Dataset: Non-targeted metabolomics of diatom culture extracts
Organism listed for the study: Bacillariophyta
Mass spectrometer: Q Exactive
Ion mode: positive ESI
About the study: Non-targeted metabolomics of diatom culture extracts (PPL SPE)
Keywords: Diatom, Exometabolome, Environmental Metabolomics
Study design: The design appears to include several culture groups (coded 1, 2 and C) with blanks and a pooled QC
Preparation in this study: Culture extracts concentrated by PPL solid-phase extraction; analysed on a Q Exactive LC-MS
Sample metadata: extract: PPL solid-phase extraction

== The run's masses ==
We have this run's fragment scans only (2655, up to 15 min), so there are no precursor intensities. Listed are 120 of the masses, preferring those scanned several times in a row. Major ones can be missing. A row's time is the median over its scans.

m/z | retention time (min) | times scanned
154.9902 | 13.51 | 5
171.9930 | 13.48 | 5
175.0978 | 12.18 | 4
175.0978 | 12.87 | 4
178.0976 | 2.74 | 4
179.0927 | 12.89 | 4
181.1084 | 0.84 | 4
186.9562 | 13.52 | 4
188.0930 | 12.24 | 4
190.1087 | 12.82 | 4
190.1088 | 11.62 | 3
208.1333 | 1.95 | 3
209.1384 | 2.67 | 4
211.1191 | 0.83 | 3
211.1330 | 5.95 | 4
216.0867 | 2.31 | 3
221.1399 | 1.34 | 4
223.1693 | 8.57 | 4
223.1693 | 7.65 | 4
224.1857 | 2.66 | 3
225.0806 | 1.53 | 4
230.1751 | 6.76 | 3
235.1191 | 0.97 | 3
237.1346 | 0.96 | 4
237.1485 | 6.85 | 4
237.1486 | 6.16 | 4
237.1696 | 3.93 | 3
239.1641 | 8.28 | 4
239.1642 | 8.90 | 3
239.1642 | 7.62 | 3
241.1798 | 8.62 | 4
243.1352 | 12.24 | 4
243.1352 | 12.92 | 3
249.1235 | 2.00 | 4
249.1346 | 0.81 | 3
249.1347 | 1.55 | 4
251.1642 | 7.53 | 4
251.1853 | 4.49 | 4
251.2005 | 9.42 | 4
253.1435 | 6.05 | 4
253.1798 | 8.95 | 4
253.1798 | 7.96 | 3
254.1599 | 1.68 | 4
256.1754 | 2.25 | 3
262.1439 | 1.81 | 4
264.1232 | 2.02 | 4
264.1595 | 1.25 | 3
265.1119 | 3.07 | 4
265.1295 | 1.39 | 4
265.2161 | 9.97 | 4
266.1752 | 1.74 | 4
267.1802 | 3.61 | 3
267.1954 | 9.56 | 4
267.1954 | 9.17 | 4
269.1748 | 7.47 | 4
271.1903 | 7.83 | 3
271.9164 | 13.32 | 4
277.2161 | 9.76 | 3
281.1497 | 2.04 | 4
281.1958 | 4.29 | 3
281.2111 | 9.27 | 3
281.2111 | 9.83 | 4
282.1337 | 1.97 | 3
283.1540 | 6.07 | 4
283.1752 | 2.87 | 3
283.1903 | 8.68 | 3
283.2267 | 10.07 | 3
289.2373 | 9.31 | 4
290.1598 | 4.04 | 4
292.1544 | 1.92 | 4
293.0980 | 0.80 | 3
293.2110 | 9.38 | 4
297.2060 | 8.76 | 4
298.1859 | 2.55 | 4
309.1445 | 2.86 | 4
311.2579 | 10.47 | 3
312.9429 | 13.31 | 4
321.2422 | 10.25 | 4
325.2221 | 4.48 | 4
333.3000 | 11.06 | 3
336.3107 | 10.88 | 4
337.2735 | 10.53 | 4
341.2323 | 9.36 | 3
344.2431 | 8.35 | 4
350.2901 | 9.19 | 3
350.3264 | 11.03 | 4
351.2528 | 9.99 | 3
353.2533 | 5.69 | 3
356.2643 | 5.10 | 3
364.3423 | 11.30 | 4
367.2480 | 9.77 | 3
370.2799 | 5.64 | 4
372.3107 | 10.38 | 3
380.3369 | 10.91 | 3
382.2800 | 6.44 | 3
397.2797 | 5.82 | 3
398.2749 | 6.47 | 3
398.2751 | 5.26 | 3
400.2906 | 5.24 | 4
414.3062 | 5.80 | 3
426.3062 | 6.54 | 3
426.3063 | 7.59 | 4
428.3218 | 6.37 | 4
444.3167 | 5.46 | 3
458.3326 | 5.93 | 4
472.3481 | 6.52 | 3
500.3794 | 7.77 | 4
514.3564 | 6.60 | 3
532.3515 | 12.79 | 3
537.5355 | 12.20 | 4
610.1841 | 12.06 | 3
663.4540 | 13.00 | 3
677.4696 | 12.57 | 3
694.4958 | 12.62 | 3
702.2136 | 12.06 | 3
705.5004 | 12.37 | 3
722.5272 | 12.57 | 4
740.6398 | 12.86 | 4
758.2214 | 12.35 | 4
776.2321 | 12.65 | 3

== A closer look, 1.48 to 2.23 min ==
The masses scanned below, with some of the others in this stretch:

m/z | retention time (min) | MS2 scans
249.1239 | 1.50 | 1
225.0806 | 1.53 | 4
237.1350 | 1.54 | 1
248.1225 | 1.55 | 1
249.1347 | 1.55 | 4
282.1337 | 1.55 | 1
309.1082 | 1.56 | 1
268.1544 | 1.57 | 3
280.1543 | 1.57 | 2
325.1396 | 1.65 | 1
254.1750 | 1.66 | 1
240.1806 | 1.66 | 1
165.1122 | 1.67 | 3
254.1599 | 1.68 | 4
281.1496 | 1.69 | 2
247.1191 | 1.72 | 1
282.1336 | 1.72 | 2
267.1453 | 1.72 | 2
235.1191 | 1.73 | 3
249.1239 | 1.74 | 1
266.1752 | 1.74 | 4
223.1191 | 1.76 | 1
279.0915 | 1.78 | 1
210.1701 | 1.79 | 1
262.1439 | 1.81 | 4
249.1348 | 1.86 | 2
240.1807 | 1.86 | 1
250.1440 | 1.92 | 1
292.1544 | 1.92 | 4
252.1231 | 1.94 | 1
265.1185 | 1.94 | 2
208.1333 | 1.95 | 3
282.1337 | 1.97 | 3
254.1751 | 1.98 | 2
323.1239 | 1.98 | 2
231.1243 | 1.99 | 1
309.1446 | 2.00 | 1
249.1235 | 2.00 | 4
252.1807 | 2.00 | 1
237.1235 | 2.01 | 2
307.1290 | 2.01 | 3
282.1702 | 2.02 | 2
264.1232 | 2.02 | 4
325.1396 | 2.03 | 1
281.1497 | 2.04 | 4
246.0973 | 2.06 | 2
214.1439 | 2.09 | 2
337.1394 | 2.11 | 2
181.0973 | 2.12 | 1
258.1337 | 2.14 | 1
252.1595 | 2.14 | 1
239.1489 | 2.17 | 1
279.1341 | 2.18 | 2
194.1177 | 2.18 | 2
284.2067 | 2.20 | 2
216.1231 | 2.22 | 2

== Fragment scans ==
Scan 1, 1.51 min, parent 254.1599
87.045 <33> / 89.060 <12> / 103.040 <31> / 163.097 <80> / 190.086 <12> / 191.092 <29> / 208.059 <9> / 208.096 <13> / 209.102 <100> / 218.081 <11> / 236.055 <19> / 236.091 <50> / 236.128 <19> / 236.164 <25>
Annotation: Losses from the precursor: C2H7N to 209.102, C3H9NO2 to 163.097. Likely formula C10H20O6 ([M+NH4]+, ion C10H24NO6+).

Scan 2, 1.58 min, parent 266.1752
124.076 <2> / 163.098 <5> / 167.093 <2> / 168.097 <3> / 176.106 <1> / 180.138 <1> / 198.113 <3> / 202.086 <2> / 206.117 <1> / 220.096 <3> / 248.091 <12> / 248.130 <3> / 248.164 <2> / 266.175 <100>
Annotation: Losses from the precursor: C5H8 to 198.113. Fragments: 198.113 C10H16NO3+, 176.106 C11H14NO+, 124.076 C7H10NO+. Composition C15H24NO3+; not identified further.

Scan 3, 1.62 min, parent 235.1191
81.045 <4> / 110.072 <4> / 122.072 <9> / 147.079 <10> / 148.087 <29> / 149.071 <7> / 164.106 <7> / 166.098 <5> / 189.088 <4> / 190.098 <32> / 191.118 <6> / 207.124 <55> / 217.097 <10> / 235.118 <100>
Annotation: Losses from the precursor: CO to 207.124, CH3NO to 190.098. By mass alone: 166.098 C8H12N3O+, 148.087 C8H10N3+, 122.072 C6H8N3+, 110.072 C5H8N3+. Ranked ion formulas (unconfirmed): C11H15N4O2+, score 0.72. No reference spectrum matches.

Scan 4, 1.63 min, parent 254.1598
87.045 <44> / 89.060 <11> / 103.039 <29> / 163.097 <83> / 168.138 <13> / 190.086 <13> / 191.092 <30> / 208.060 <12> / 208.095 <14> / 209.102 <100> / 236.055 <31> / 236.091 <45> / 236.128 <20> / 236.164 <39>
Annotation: Losses from the precursor: C2H7N to 209.102, C3H9NO2 to 163.097. Peaks explained: 209.102 C8H17O6+, 191.092 C8H15O5+, 163.097 C7H15O4+, 103.039 C4H7O3+, 89.060 C4H9O2+, 87.045 C4H7O2+. Likely formula C10H20O6 ([M+NH4]+, ion C10H24NO6+).

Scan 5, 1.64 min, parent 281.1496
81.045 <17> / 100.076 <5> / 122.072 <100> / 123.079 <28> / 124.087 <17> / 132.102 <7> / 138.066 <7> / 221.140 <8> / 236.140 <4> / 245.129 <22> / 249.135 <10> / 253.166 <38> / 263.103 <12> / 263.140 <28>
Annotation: Losses from the precursor: H2O to 263.140, 2 H2O to 245.129. By mass alone: 132.102 C6H14NO2+, 124.087 C6H10N3+, 122.072 C6H8N3+, 81.045 C4H5N2+. No formula scored well. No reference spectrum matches.

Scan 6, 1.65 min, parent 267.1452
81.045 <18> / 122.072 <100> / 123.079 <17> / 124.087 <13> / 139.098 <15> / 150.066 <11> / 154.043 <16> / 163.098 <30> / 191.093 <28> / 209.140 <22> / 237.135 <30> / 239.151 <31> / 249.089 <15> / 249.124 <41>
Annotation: Losses from the precursor: CO to 239.151, CH2O to 237.135. By mass alone: 163.098 C8H11N4+, 139.098 C6H11N4+, 124.087 C6H10N3+, 122.072 C6H8N3+, 81.045 C4H5N2+. No formula scored well. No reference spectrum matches.

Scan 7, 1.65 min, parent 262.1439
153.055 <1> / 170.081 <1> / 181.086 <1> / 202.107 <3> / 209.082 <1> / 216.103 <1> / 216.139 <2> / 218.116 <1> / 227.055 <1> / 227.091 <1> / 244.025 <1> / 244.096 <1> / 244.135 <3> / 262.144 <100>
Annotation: Losses from the precursor: CH2O2 to 216.139, C2H6O to 216.103. Fragments: 216.139 C14H18NO+, 216.103 C13H14NO2+, 181.086 C10H13O3+, 170.081 C8H12NO3+, 153.055 C8H9O3+. Likely formula C15H19NO3 ([M+H]+, ion C15H20NO3+).

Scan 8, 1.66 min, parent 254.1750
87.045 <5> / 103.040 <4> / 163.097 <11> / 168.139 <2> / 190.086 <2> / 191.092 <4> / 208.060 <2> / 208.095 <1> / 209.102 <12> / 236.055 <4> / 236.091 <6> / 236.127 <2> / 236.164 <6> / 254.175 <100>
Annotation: Losses from the precursor: H2O to 236.164. Ion formula probably C14H24NO3+. This spectrum alone may not be enough to confirm it.

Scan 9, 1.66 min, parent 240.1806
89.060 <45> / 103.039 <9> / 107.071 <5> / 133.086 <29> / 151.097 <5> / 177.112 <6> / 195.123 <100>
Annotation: Losses from the precursor: C2H7N to 195.123. [M+NH4]+ of C10H22O5, probably 3,6,9,12-Tetraoxatetradecan-1-ol, CCOCCOCCOCCOCCO. Likely class: Organooxygen compounds.
Chance of each structure for C10H22O5 [M+NH4]+: 73% 3,6,9,12-Tetraoxatetradecan-1-ol, CCOCCOCCOCCOCCO | 27% other

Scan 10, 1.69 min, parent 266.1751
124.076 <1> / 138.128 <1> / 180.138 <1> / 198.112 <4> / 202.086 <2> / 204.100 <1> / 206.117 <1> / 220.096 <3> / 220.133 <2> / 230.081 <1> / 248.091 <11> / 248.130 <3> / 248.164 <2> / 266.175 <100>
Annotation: Losses from the precursor: H2O to 248.164, C2H6O to 220.133, C5H8 to 198.112. Composition C15H24NO3+; not identified further.

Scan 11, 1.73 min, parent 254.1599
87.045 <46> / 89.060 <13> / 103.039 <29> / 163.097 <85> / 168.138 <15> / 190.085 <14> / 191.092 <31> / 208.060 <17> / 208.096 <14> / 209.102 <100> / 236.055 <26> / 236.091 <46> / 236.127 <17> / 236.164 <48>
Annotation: Losses from the precursor: C2H7N to 209.102, C3H9NO2 to 163.097. Likely formula C10H20O6 ([M+NH4]+, ion C10H24NO6+).

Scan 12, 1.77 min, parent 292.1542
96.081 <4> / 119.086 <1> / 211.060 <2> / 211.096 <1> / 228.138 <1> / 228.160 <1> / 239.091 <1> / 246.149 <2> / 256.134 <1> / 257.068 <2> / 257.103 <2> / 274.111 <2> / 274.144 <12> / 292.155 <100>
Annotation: Losses from the precursor: H2O to 274.144, 2 H2O to 256.134, CH2O2 to 246.149, CH2O2 + H2O to 228.138. Likely formula C16H21NO4 ([M+H]+, ion C16H22NO4+).
Chance of each structure for C16H21NO4 [M+H]+: 10% O=C1CC2CC3C(=O)C4(O)N5CCCC13C4(C2)C(O)CC5 | 90% other

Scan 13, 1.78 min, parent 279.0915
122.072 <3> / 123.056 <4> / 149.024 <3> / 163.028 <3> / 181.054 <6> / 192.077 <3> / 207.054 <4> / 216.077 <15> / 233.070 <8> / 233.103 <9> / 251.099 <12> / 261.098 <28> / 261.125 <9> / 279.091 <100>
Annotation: By mass alone: 123.056 C6H7N2O+, 122.072 C6H8N3+. No formula scored well. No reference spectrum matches.

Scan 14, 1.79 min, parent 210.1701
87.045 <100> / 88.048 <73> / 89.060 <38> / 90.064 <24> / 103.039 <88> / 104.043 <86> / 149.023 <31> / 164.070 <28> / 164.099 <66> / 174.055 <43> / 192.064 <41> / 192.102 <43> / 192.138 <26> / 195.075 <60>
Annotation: No formula scored well. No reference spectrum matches.

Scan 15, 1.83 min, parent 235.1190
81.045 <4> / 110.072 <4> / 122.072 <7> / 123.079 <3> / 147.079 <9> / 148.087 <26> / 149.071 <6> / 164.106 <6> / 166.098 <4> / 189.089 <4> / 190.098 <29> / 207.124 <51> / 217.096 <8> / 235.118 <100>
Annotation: Losses from the precursor: CO to 207.124, CH3NO to 190.098. Ion formula probably C11H15N4O2+. This spectrum alone may not be enough to confirm it.
Chance of each structure: 31% Cyclo(his-pro), O=C1C(Cc2cnc[nH]2)N=C(O)C2CCCN12 as [M+H]+ | 3% Pro-His, O=C(O)C(Cc1cnc[nH]1)NC(=O)C1CCCN1 as [M+H-H2O]+ | 66% other

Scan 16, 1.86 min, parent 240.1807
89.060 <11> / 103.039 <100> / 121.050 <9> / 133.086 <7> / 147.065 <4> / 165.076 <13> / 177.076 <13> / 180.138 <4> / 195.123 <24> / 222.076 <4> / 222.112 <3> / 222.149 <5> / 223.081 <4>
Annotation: Losses from the precursor: C2H7N to 195.123. Peaks explained: 195.123 C8H19O5+, 121.050 C4H9O4+, 103.039 C4H7O3+, 89.060 C4H9O2+. Likely formula C10H22O5 ([M+NH4]+, ion C10H26NO5+).

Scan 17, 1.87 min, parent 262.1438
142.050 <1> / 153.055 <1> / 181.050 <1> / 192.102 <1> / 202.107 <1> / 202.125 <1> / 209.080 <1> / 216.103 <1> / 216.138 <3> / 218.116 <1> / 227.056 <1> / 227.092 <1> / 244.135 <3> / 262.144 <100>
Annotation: Losses from the precursor: H2O to 244.135, CH2O2 to 216.138, C2H6O to 216.103. Assigned product ions: 216.138 C14H18NO+, 216.103 C13H14NO2+, 142.050 C6H8NO3+. Composition C15H20NO3+; not identified further.

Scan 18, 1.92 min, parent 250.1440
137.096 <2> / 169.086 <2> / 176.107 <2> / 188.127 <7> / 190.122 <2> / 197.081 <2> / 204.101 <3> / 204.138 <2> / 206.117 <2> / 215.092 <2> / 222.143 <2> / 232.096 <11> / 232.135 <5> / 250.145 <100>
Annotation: Losses from the precursor: H2O to 232.135, CH2O2 to 204.138, C2H4O2 to 190.122. Fragment formulas: 232.135 C14H18NO2+, 206.117 C12H16NO2+, 190.122 C12H16NO+, 176.107 C11H14NO+, 169.086 C9H13O3+, 137.096 C9H13O+. Ion formula probably C14H20NO3+.

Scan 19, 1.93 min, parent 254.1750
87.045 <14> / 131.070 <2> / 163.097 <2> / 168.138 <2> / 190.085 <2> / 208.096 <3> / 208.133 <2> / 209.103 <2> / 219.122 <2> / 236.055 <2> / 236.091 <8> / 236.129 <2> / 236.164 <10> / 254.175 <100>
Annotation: Losses from the precursor: H2O to 236.164, C2H6O to 208.133. Ion formula probably C14H24NO3+.

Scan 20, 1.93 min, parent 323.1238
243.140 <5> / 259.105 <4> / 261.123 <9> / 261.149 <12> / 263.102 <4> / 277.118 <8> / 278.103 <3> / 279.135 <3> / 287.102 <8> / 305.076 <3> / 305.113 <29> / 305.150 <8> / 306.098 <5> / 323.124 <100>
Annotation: Losses from the precursor: NH3 to 306.098, H2O to 305.113, 2 H2O to 287.102, CH2O2 to 277.118. Composition C15H19N2O6+; not identified further.

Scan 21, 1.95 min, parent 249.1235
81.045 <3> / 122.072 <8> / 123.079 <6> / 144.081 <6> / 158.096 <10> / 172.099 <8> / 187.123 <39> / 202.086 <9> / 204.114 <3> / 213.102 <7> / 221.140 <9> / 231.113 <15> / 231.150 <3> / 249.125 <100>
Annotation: Losses from the precursor: H2O to 231.113, 2 H2O to 213.102. Peaks explained: 231.113 C13H15N2O2+, 187.123 C12H15N2+. Likely formula C13H16N2O3 ([M+H]+, ion C13H17N2O3+).

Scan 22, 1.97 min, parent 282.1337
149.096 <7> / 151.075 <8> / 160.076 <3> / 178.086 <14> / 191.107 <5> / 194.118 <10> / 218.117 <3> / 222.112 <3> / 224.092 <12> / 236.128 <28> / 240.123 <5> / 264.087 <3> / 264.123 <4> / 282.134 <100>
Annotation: Peaks explained: 236.128 C13H18NO3+, 178.086 C10H12NO2+. Likely formula C14H19NO5 ([M+H]+, ion C14H20NO5+).
Chance of each structure for C14H19NO5 [M+H]+: 22% CC(=O)C=CC=C(C)C1CNC(C(=O)O)C1CC(=O)O (in silico) | 78% other

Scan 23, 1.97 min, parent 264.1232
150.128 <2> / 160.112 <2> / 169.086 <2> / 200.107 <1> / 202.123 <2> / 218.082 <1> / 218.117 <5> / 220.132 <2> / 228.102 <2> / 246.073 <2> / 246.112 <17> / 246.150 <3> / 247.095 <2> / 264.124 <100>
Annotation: Appears at about the same time as scan 22, and together they fit one molecule, C14H19NO5, as [M+H]+ there and [M+H-H2O]+ here. The ion is then C14H18NO4+.

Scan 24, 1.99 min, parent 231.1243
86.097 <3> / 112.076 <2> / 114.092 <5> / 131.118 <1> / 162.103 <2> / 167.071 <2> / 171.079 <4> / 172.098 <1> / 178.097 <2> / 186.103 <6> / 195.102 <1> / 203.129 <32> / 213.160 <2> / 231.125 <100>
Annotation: Losses from the precursor: CO to 203.129, CH3NO to 186.103. By mass alone: 162.103 C9H12N3+, 114.092 C6H12NO+, 112.076 C6H10NO+. Ranked ion formulas (unconfirmed): C12H15N4O+, score 0.81. If right, neutral C12H14N4O, [M+H]+. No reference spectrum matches.

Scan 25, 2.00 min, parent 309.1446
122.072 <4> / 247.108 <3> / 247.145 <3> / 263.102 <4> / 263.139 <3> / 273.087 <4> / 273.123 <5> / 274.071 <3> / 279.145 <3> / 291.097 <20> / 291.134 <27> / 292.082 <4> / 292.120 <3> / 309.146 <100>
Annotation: Losses from the precursor: NH3 to 292.120, H2O to 291.134, 2 H2O to 273.123, CH2O2 to 263.139. Composition C15H21N2O5+; not identified further.

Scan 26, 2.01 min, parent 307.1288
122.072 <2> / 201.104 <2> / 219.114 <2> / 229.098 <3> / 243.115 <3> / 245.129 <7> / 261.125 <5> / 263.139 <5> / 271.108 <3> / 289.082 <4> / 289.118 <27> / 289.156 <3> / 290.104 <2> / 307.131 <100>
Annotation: Assigned product ions: 289.118 C15H17N2O4+, 261.125 C14H17N2O3+, 245.129 C14H17N2O2+. Composition C15H19N2O5+; not identified further.

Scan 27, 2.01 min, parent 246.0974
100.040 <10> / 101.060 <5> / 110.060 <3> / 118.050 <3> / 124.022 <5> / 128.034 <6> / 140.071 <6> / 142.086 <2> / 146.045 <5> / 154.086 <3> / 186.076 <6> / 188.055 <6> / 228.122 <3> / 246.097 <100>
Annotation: Likely formula C10H15NO6 ([M+H]+, ion C10H16NO6+). Likely class: Carboxylic acids and derivatives.

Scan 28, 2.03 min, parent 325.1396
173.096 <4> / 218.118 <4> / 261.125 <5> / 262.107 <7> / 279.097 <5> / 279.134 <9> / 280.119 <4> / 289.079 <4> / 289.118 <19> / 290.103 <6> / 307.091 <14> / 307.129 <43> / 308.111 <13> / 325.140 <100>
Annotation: Fragments: 307.129 C15H19N2O5+, 279.134 C14H19N2O4+, 262.107 C14H16NO4+. Composition C15H21N2O6+; not identified further.

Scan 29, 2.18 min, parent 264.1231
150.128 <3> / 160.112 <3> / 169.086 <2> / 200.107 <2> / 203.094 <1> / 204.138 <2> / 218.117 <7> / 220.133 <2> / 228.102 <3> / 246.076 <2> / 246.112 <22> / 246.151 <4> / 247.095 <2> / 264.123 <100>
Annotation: This mass peaks at the same time as that of scan 22, and the two masses fit one molecule, C14H19NO5, as [M+H]+ there and [M+H-H2O]+ here. The ion is then C14H18NO4+.

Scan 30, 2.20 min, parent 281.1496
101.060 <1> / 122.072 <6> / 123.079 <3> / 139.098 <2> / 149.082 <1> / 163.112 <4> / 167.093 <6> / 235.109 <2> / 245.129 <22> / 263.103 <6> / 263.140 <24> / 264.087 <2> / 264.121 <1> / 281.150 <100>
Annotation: Assigned product ions: 263.140 C14H19N2O3+, 245.129 C14H17N2O2+, 163.112 C11H15O+, 101.060 C5H9O2+. Composition C14H21N2O4+; not identified further.
Chance of each structure for C14H20N2O4 [M+H]+: 15% NCCCC(NC(Cc1ccccc1)C(=O)O)C(=O)O | 9% 2,5-bis(propylamino)terephthalic acid, CCCNc1cc(C(=O)O)c(NCCC)cc1C(=O)O | 76% other

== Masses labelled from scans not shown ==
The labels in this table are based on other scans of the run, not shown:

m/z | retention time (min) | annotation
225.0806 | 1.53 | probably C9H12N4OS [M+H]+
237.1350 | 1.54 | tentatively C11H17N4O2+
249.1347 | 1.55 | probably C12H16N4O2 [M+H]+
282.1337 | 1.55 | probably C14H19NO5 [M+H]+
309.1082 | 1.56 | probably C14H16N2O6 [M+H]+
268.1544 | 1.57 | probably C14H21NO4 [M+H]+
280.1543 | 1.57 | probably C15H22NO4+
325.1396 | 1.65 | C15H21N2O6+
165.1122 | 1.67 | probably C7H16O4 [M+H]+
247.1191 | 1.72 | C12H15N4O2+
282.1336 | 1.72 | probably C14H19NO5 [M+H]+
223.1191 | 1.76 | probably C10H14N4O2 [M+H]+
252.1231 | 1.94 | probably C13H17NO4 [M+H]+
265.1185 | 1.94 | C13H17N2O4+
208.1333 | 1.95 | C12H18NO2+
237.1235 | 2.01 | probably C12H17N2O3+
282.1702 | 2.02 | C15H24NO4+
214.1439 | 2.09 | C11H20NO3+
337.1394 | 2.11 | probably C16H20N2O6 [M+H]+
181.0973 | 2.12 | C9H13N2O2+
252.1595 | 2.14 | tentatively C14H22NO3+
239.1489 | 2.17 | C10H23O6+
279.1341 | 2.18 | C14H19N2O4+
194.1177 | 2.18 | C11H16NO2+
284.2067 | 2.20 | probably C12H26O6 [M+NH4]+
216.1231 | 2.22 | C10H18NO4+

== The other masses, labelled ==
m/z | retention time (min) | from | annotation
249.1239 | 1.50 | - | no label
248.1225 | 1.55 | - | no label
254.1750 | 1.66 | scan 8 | tentatively C14H24NO3+
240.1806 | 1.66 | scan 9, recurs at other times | likely 3,6,9,12-Tetraoxatetradecan-1-ol, C10H22O5 [M+NH4]+, usually a lab contaminant (perhaps background, or a peak's tail)
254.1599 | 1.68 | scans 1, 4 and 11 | probably C10H20O6 [M+NH4]+
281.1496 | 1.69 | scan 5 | no label
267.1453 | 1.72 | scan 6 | no label
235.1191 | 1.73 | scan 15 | tentatively C11H15N4O2+
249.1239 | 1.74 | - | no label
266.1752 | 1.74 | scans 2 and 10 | probably C15H24NO3+
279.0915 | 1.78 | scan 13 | no label
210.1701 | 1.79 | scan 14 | no label
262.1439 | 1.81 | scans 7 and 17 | probably C15H19NO3 [M+H]+
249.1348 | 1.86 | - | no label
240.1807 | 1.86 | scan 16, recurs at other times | probably C10H22O5 [M+NH4]+ (perhaps background, or a peak's tail)
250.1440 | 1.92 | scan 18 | tentatively C14H20NO3+
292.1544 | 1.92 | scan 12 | probably C16H21NO4 [M+H]+
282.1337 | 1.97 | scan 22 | probably C14H19NO5 [M+H]+
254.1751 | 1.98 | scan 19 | tentatively C14H24NO3+
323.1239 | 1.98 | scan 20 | probably C15H19N2O6+
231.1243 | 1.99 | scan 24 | no label
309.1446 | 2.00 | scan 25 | probably C15H21N2O5+
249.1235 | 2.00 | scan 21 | probably C13H16N2O3 [M+H]+
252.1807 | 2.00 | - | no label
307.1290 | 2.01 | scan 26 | C15H19N2O5+
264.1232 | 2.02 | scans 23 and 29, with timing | probably [M+H-H2O]+ of the molecule that gives 282.1337 (C14H19NO5)
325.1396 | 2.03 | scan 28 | C15H21N2O6+
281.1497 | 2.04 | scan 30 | C14H21N2O4+
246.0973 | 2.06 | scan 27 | probably C10H15NO6 [M+H]+
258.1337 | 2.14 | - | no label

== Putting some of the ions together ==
- At 1.97 min, 2 masses probably come from one molecule, C14H19NO5: 282.1337 [M+H]+ and 264.1232 [M+H-H2O]+.